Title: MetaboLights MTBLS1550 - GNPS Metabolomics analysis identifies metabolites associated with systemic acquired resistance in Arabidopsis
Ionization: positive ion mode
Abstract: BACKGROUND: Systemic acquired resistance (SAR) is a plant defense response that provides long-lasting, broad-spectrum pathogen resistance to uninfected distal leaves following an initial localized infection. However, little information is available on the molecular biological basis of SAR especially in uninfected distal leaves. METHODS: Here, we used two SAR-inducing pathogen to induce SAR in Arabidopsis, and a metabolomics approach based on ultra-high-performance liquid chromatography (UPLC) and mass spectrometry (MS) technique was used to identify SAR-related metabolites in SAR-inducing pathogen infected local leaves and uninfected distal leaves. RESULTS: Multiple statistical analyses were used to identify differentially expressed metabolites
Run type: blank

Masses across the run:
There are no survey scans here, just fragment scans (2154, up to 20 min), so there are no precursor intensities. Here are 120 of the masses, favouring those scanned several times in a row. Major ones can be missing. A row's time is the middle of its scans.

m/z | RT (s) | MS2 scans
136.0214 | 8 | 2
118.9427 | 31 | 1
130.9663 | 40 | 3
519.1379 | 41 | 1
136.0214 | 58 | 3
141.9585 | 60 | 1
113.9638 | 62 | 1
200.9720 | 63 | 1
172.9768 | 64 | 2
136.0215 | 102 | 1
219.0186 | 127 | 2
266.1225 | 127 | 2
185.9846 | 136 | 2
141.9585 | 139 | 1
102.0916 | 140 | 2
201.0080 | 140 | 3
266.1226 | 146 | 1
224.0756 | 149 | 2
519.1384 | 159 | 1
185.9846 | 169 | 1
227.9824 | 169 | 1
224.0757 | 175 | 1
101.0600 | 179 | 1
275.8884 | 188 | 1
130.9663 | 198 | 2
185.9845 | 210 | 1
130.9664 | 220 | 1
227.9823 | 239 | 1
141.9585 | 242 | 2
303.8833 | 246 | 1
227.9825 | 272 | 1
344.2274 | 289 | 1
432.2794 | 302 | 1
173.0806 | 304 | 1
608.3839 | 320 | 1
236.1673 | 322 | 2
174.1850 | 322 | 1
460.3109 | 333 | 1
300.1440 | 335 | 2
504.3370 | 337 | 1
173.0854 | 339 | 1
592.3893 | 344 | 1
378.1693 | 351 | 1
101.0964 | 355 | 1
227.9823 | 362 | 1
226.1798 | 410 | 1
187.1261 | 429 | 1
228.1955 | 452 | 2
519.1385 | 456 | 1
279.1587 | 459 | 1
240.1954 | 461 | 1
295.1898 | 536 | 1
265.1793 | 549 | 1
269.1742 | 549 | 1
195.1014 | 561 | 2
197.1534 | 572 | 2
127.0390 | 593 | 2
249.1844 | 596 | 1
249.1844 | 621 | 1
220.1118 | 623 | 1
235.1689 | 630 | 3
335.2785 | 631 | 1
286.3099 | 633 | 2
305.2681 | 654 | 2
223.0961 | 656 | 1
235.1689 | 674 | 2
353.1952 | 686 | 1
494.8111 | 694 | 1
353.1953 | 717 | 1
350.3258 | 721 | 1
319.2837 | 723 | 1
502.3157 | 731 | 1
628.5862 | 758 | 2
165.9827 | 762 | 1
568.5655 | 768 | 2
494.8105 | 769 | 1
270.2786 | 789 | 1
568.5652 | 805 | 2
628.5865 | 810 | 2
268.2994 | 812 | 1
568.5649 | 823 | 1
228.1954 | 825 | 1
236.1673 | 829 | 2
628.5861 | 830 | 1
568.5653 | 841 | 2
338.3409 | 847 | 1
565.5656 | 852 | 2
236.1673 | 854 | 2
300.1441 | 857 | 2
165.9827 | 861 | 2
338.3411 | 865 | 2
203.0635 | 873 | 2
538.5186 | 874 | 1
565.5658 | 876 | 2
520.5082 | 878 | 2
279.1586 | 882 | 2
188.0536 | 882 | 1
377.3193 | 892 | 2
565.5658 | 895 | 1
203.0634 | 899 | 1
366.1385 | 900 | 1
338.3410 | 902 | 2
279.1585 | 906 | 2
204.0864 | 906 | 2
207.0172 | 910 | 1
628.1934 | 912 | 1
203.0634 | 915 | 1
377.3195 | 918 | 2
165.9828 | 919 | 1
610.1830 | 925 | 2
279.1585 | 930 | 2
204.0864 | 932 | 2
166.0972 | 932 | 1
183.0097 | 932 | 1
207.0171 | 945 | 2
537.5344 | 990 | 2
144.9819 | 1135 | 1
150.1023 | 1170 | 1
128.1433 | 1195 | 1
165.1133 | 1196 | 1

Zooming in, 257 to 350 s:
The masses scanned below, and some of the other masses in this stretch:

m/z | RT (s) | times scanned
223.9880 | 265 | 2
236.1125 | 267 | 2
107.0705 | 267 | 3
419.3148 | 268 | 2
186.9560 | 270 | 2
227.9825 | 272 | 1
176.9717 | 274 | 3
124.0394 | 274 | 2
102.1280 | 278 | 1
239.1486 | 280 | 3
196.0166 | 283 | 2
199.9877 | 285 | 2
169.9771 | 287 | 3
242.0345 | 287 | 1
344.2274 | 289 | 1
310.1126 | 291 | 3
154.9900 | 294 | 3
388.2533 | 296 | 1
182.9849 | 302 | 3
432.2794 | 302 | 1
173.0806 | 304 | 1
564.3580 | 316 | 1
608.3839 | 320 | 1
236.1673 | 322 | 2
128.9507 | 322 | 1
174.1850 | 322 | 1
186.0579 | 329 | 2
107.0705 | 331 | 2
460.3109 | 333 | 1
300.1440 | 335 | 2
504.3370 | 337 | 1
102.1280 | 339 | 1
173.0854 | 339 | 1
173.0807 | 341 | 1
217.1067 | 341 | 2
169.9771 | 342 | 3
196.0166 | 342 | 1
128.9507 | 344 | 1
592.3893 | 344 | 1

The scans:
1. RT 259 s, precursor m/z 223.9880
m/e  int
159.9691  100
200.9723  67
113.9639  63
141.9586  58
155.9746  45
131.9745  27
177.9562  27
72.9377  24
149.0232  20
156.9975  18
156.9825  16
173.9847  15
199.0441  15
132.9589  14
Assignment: Likely inorganic or metal-containing ion.

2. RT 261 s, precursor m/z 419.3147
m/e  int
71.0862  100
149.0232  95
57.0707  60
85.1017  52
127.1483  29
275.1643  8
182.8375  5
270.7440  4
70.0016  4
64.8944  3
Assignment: Ion C26H43O4+, likely [M+H]+ of C26H42O4; structure open. Class: Benzene and substituted derivatives.
Annotated peaks:
275.1643 C17H23O3+
149.0232 C8H5O3+
127.1483 C9H19+
85.1017 C6H13+
71.0862 C5H11+
57.0707 C4H9+

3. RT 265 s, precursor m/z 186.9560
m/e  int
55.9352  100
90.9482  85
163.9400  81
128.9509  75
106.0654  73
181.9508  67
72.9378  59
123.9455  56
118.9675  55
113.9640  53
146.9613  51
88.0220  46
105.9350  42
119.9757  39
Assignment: Likely inorganic or metal-containing ion.

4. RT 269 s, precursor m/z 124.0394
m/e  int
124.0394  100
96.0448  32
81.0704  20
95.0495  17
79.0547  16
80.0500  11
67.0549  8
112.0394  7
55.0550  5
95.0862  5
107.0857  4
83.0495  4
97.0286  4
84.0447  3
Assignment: Ion formula probably C6H6NO2+. This spectrum alone may not be enough to confirm it.

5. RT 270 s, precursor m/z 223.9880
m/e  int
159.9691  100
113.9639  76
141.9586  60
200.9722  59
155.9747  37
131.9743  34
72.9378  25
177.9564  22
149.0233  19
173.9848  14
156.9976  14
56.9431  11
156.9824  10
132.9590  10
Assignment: Likely inorganic or metal-containing ion.

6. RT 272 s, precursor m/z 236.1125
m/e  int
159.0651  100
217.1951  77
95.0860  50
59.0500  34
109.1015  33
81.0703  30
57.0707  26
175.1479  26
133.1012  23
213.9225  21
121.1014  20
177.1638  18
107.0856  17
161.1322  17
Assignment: [M+NH4]+ of C9H14O6; a weak lead is triacetin, CC(=O)OCC(COC(C)=O)OC(C)=O or something close to it.
Annotated peaks:
159.0651 C7H11O4+ loss of C2H7NO2
109.1015 C8H13+
107.0856 C8H11+
95.0860 C7H11+
81.0703 C6H9+
59.0500 C3H7O+
57.0707 C4H9+
Candidates for C9H14O6 [M+NH4]+, with the chance of each:
triacetin, CC(=O)OCC(COC(C)=O)OC(C)=O 45%
1,1-diacetyloxypropan-2-yl acetate, CC(=O)OC(C)C(OC(C)=O)OC(C)=O 15%
[2-acetyloxy-2-(2-oxopropoxy)ethyl] acetate, CC(=O)COC(COC(C)=O)OC(C)=O 5%
not listed 35%

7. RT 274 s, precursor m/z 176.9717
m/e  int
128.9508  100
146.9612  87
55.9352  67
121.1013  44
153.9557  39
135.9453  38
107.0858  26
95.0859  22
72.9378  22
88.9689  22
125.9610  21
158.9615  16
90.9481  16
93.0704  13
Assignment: Likely inorganic or metal-containing ion.

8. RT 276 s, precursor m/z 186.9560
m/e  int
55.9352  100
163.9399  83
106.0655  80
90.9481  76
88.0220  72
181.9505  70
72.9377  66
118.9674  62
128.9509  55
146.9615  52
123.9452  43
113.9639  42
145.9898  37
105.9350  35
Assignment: Likely inorganic or metal-containing ion.

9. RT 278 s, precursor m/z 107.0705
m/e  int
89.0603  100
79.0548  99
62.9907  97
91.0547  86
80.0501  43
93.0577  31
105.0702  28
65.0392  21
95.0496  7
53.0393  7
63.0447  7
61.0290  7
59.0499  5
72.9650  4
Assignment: Likely Diethylene glycol, OCCOCCO (C4H10O3, [M+H]+). Some main peaks are unassigned, so the spectrum may be mixed.

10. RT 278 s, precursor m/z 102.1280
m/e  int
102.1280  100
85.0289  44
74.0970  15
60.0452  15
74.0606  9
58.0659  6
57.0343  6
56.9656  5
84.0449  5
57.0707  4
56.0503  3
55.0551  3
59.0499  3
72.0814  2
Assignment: Composition C6H16N+; not identified further.

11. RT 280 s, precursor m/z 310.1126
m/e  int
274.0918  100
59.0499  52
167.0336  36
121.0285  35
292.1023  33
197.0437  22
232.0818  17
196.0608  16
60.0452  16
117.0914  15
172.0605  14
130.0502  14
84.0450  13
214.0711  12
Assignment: [M+H]+ of N-acetylneuraminate (C11H19NO9); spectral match. CC(=O)NC1C(O)CC(O)(C(=O)O)OC1C(O)C(O)CO The isomer Aceneuramic acid (CC(=O)NC(C(O)CC(=O)C(=O)O)C(O)C(O)C(O)CO) fits about as well. Belongs to Organic oxygen compounds > Organooxygen compounds.
Annotated peaks:
292.1023 C11H18NO8+ loss of H2O
274.0918 C11H16NO7+ loss of 2 H2O
232.0818 C9H14NO6+ loss of C2H6O3
214.0711 C9H12NO5+
197.0437 C9H9O5+
196.0608 C9H10NO4+
172.0605 C7H10NO4+
167.0336 C8H7O4+
130.0502 C5H8NO3+
121.0285 C7H5O2+
84.0450 C4H6NO+
60.0452 C2H6NO+

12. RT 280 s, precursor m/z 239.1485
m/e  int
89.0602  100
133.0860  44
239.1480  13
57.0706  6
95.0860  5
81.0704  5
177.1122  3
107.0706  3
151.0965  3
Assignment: [M+H]+ of C10H22O6; best candidate, uncertain: pentaethylene glycol, OCCOCCOCCOCCOCCO. Class: Organooxygen compounds.
Annotated peaks:
239.1480 C10H23O6+ (precursor)
133.0860 C6H13O3+
95.0860 C7H11+
89.0602 C4H9O2+
81.0704 C6H9+
57.0706 C4H9+
Candidates for C10H22O6 [M+H]+, with the chance of each:
pentaethylene glycol, OCCOCCOCCOCCOCCO 68%
not listed 32%

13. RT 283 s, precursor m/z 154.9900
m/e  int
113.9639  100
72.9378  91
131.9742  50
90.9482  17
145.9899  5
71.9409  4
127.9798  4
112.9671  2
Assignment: Likely inorganic or metal-containing ion.

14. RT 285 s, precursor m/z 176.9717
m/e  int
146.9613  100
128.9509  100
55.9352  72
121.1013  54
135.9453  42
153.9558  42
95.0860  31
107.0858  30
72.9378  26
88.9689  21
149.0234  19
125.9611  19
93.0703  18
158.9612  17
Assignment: Likely inorganic or metal-containing ion.

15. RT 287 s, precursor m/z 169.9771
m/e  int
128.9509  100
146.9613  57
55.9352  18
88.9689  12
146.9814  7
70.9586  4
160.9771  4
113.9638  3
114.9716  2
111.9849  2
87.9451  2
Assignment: Likely inorganic or metal-containing ion.

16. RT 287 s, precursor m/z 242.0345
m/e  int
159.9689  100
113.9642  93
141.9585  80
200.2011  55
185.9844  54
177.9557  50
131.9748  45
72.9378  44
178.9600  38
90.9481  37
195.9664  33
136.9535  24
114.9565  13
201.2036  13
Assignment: Likely inorganic or metal-containing ion.

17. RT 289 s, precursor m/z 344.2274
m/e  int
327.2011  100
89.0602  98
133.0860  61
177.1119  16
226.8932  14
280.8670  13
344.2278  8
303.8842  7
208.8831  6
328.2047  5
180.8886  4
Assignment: [M+NH4]+ of C14H30O8: heptaethylene glycol, OCCOCCOCCOCCOCCOCCOCCO. Class: Organooxygen compounds.
Annotated peaks:
344.2278 C14H34NO8+ (precursor)
327.2011 C14H31O8+ loss of NH3
177.1119 C8H17O4+ (piece *CCOCCOCCOCCO)
133.0860 C6H13O3+ (piece *CCOCCOCCO)
89.0602 C4H9O2+ (piece *CCOCCO)
Candidates for C14H30O8 [M+NH4]+, with the chance of each:
heptaethylene glycol, OCCOCCOCCOCCOCCOCCOCCO 93%
not listed 7%

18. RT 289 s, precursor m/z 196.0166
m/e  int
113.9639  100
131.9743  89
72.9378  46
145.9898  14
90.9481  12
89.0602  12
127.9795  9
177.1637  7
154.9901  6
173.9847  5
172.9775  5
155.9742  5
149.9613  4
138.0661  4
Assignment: Likely inorganic or metal-containing ion.

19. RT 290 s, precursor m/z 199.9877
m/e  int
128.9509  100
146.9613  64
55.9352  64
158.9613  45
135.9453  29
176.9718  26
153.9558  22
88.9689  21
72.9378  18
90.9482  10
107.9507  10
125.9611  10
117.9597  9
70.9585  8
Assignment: Likely inorganic or metal-containing ion.

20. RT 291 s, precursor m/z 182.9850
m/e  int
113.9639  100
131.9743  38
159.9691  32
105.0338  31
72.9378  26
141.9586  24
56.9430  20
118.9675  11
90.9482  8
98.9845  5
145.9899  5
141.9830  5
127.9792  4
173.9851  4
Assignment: Likely inorganic or metal-containing ion.

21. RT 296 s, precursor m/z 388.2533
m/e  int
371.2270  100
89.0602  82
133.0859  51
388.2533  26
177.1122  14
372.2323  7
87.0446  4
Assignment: [M+NH4]+ of C16H34O9: Octaethylene glycol, OCCOCCOCCOCCOCCOCCOCCOCCO. Class: Organooxygen compounds.
Annotated peaks:
388.2533 C16H38NO9+ (precursor)
371.2270 C16H35O9+ loss of NH3
177.1122 C8H17O4+ (piece *CCOCCOCCOCCO)
133.0859 C6H13O3+ (piece *CCOCCOCCO)
89.0602 C4H9O2+ (piece *CCOCCO)
Candidates for C16H34O9 [M+NH4]+, with the chance of each:
Octaethylene glycol, OCCOCCOCCOCCOCCOCCOCCOCCO 92%
not listed 8%

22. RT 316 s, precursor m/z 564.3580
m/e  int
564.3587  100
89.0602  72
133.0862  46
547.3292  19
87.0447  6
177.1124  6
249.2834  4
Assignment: [M+NH4]+ of C24H50O13: dodecaethylene glycol, OCCOCCOCCOCCOCCOCCOCCOCCOCCOCCOCCOCCO. Class: Organooxygen compounds.
Annotated peaks:
564.3587 C24H54NO13+ (precursor)
177.1124 C8H17O4+ (piece *CCOCCOCCOCCO)
133.0862 C6H13O3+ (piece *CCOCCOCCO)
89.0602 C4H9O2+ (piece *CCOCCO)
87.0447 C4H7O2+
Candidates for C24H50O13 [M+NH4]+, with the chance of each:
dodecaethylene glycol, OCCOCCOCCOCCOCCOCCOCCOCCOCCOCCOCCOCCO 97%
not listed 3%

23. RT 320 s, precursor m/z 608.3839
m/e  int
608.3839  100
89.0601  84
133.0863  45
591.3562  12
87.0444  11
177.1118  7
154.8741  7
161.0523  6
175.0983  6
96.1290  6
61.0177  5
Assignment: [M+NH4]+ of C26H54O14: HO-PEG13-OH, OCCOCCOCCOCCOCCOCCOCCOCCOCCOCCOCCOCCOCCO. Class: Organooxygen compounds.
Annotated peaks:
608.3839 C26H58NO14+ (precursor)
177.1118 C8H17O4+ (piece *CCOCCOCCOCCO)
133.0863 C6H13O3+ (piece *CCOCCOCCO)
89.0601 C4H9O2+ (piece *CCOCCO)
87.0444 C4H7O2+
Candidates for C26H54O14 [M+NH4]+, with the chance of each:
HO-PEG13-OH, OCCOCCOCCOCCOCCOCCOCCOCCOCCOCCOCCOCCOCCO 95%
not listed 5%

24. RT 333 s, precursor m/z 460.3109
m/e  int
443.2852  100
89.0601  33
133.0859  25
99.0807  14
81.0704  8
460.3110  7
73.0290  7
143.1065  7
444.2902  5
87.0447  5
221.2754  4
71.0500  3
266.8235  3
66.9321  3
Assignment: Ion C20H46NO10+, likely [M+NH4]+ of C20H42O10; structure open. Class: Organooxygen compounds.
Annotated peaks:
460.3110 C20H46NO10+ (precursor)
443.2852 C20H43O10+ loss of NH3
143.1065 C8H15O2+
133.0859 C6H13O3+
99.0807 C6H11O+
89.0601 C4H9O2+
87.0447 C4H7O2+
81.0704 C6H9+
73.0290 C3H5O2+

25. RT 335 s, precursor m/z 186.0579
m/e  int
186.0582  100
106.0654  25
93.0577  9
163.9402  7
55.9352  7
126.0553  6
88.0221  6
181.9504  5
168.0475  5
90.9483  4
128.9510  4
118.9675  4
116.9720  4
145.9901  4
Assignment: Ion formula probably C8H12NO2S+.
Annotated peaks:
186.0582 C8H12NO2S+ (precursor)
168.0475 C8H10NOS+ loss of H2O
126.0553 C6H8NO2+ loss of C2H4S
106.0654 C7H8N+ loss of CH4O2S
93.0577 C6H7N+•
88.0221 C3H6NS+ loss of C5H6O2

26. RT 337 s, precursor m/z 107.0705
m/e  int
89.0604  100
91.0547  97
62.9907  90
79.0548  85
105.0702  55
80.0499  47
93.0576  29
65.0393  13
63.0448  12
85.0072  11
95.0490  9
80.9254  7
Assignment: Likely Diethylene glycol, OCCOCCO (C4H10O3, [M+H]+). Some main peaks are unassigned, so the spectrum may be mixed.

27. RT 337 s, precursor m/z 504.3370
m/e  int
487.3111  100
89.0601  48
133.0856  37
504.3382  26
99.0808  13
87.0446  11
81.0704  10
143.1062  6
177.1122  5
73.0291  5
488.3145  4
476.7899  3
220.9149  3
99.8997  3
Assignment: Ion C22H50NO11+, likely [M+NH4]+ of C22H46O11; structure open.
Annotated peaks:
504.3382 C22H50NO11+ (precursor)
487.3111 C22H47O11+ loss of NH3
177.1122 C8H17O4+
143.1062 C8H15O2+
133.0856 C6H13O3+
99.0808 C6H11O+
89.0601 C4H9O2+
87.0446 C4H7O2+
81.0704 C6H9+
73.0291 C3H5O2+

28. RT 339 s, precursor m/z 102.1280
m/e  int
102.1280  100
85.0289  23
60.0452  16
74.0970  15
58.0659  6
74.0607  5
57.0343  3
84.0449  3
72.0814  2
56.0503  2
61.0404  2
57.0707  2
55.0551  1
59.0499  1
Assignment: Composition C6H16N+; not identified further.

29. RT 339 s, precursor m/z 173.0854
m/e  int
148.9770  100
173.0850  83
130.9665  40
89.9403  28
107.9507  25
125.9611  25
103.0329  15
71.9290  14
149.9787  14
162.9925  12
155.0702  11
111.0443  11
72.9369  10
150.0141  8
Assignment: Ion formula probably C6H13N4S+. This spectrum alone may not be enough to confirm it. Some main peaks are unassigned, so the spectrum may be mixed.

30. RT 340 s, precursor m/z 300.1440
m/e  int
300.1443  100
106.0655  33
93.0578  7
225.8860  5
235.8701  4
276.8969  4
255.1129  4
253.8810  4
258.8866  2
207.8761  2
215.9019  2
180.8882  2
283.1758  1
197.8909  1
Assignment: By mass alone: 106.0655 C7H8N+. Tentative formulas, best first: C14H22NO6+, score 0.41. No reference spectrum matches.

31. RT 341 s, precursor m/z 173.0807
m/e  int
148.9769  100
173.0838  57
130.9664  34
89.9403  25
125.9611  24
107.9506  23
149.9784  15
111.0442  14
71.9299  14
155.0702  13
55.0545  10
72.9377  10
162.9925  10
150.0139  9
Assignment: Losses from the precursor: H2O to 155.0702. By mass alone: 155.0702 C8H11O3+, 111.0442 C6H7O2+, 55.0545 C4H7+. No formula scored well. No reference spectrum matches.

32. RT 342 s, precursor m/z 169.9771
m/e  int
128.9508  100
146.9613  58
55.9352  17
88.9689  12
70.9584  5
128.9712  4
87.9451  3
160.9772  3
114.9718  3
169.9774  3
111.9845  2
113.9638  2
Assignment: Likely inorganic or metal-containing ion.

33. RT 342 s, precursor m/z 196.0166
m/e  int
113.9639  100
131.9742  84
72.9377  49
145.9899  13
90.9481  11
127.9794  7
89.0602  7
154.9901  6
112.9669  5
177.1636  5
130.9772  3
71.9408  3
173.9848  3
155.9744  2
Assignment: Likely inorganic or metal-containing ion.

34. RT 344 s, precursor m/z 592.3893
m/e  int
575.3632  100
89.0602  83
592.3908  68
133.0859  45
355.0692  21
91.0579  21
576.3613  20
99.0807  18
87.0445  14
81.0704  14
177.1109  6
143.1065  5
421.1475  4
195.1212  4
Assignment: Ion C26H58NO13+, likely [M+NH4]+ of C26H54O13; structure open.
Annotated peaks:
592.3908 C26H58NO13+ (precursor)
575.3632 C26H55O13+ loss of NH3
143.1065 C8H15O2+
133.0859 C6H13O3+
99.0807 C6H11O+
89.0602 C4H9O2+
87.0445 C4H7O2+
81.0704 C6H9+
Candidates for C26H54O13 [M+NH4]+, with the chance of each:
CCC(CO)(COCCOCCOCCOCCOCCO)COCCOCCOCCOCCOCCO (in silico) 14%
OCCOCCOCCOCCOCCOCCCCOCCOCCOCCOCCOCCOCCO 4%
not listed 82%

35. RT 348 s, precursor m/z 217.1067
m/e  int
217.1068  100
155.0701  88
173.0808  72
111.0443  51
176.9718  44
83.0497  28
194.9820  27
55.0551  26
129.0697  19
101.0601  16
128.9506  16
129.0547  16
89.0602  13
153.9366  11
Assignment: Ion formula probably C10H17O5+.
Annotated peaks:
217.1068 C10H17O5+ (precursor)
173.0808 C8H13O4+ loss of C2H4O
155.0701 C8H11O3+ loss of C2H6O2
129.0547 C6H9O3+ loss of C4H8O2
111.0443 C6H7O2+
101.0601 C5H9O2+
89.0602 C4H9O2+
83.0497 C5H7O+
55.0551 C4H7+
Candidates, with the chance of each:
Lactone G (AA-DEG), O=C1CCCCC(=O)OCCOCCO1 as [M+H]+ 44%
bis(2-hydroxyethyl) hexanedioate, O=C(CCCCC(=O)OCCO)OCCO as [M+H-H2O]+ 7%
not listed 49%

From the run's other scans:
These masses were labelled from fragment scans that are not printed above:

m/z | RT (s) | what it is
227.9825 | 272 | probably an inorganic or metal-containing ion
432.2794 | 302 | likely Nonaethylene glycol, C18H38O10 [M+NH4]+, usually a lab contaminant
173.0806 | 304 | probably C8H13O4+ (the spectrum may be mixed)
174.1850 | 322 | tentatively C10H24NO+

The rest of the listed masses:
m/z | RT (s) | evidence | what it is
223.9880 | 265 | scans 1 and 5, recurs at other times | probably an inorganic or metal-containing ion (perhaps background, or a peak's tail)
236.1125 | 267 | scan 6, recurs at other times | tentatively triacetin or an isomer, C9H14O6 [M+NH4]+ (perhaps background, or a peak's tail)
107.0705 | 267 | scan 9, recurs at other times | likely Diethylene glycol, C4H10O3 [M+H]+ (the spectrum may be mixed), usually a lab contaminant (perhaps background, or a peak's tail)
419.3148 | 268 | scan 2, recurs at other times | probably C26H42O4 [M+H]+ (perhaps background, or a peak's tail)
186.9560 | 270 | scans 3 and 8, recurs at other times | probably an inorganic or metal-containing ion (perhaps background, or a peak's tail)
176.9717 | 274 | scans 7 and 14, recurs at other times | probably an inorganic or metal-containing ion (perhaps background, or a peak's tail)
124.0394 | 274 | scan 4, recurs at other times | tentatively C6H6NO2+ (perhaps background, or a peak's tail)
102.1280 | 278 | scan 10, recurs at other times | probably C6H16N+ (perhaps background, or a peak's tail)
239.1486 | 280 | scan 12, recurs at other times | tentatively pentaethylene glycol, C10H22O6 [M+H]+, usually a lab contaminant (perhaps background, or a peak's tail)
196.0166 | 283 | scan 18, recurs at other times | probably an inorganic or metal-containing ion (perhaps background, or a peak's tail)
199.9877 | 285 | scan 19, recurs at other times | probably an inorganic or metal-containing ion (perhaps background, or a peak's tail)
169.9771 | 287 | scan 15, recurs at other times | probably an inorganic or metal-containing ion (perhaps background, or a peak's tail)
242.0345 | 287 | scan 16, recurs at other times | probably an inorganic or metal-containing ion (perhaps background, or a peak's tail)
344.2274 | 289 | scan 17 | heptaethylene glycol, C14H30O8 [M+NH4]+, usually a lab contaminant
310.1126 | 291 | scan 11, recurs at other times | putatively N-acetylneuraminate or an isomer, C11H19NO9 [M+H]+ (perhaps background, or a peak's tail)
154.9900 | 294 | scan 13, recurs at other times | probably an inorganic or metal-containing ion (perhaps background, or a peak's tail)
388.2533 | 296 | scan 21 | Octaethylene glycol, C16H34O9 [M+NH4]+, usually a lab contaminant
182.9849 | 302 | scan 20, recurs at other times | probably an inorganic or metal-containing ion (perhaps background, or a peak's tail)
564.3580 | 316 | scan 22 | dodecaethylene glycol, C24H50O13 [M+NH4]+, usually a lab contaminant
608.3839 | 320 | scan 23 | HO-PEG13-OH, C26H54O14 [M+NH4]+, usually a lab contaminant
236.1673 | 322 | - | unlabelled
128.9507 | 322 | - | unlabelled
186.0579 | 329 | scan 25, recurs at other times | tentatively C8H12NO2S+ (perhaps background, or a peak's tail)
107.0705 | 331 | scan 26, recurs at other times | likely Diethylene glycol, C4H10O3 [M+H]+ (the spectrum may be mixed), usually a lab contaminant (perhaps background, or a peak's tail)
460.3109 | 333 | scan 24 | probably C20H42O10 [M+NH4]+
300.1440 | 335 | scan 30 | unlabelled
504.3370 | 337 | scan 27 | probably C22H46O11 [M+NH4]+
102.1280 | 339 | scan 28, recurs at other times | probably C6H16N+ (perhaps background, or a peak's tail)
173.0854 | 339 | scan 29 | tentatively C6H13N4S+ (the spectrum may be mixed)
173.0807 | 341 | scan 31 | unlabelled
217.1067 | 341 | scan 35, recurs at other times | tentatively C10H17O5+ (perhaps background, or a peak's tail)
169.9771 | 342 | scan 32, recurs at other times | probably an inorganic or metal-containing ion (perhaps background, or a peak's tail)
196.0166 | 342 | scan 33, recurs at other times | probably an inorganic or metal-containing ion (perhaps background, or a peak's tail)
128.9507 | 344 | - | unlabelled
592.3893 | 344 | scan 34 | probably C26H54O13 [M+NH4]+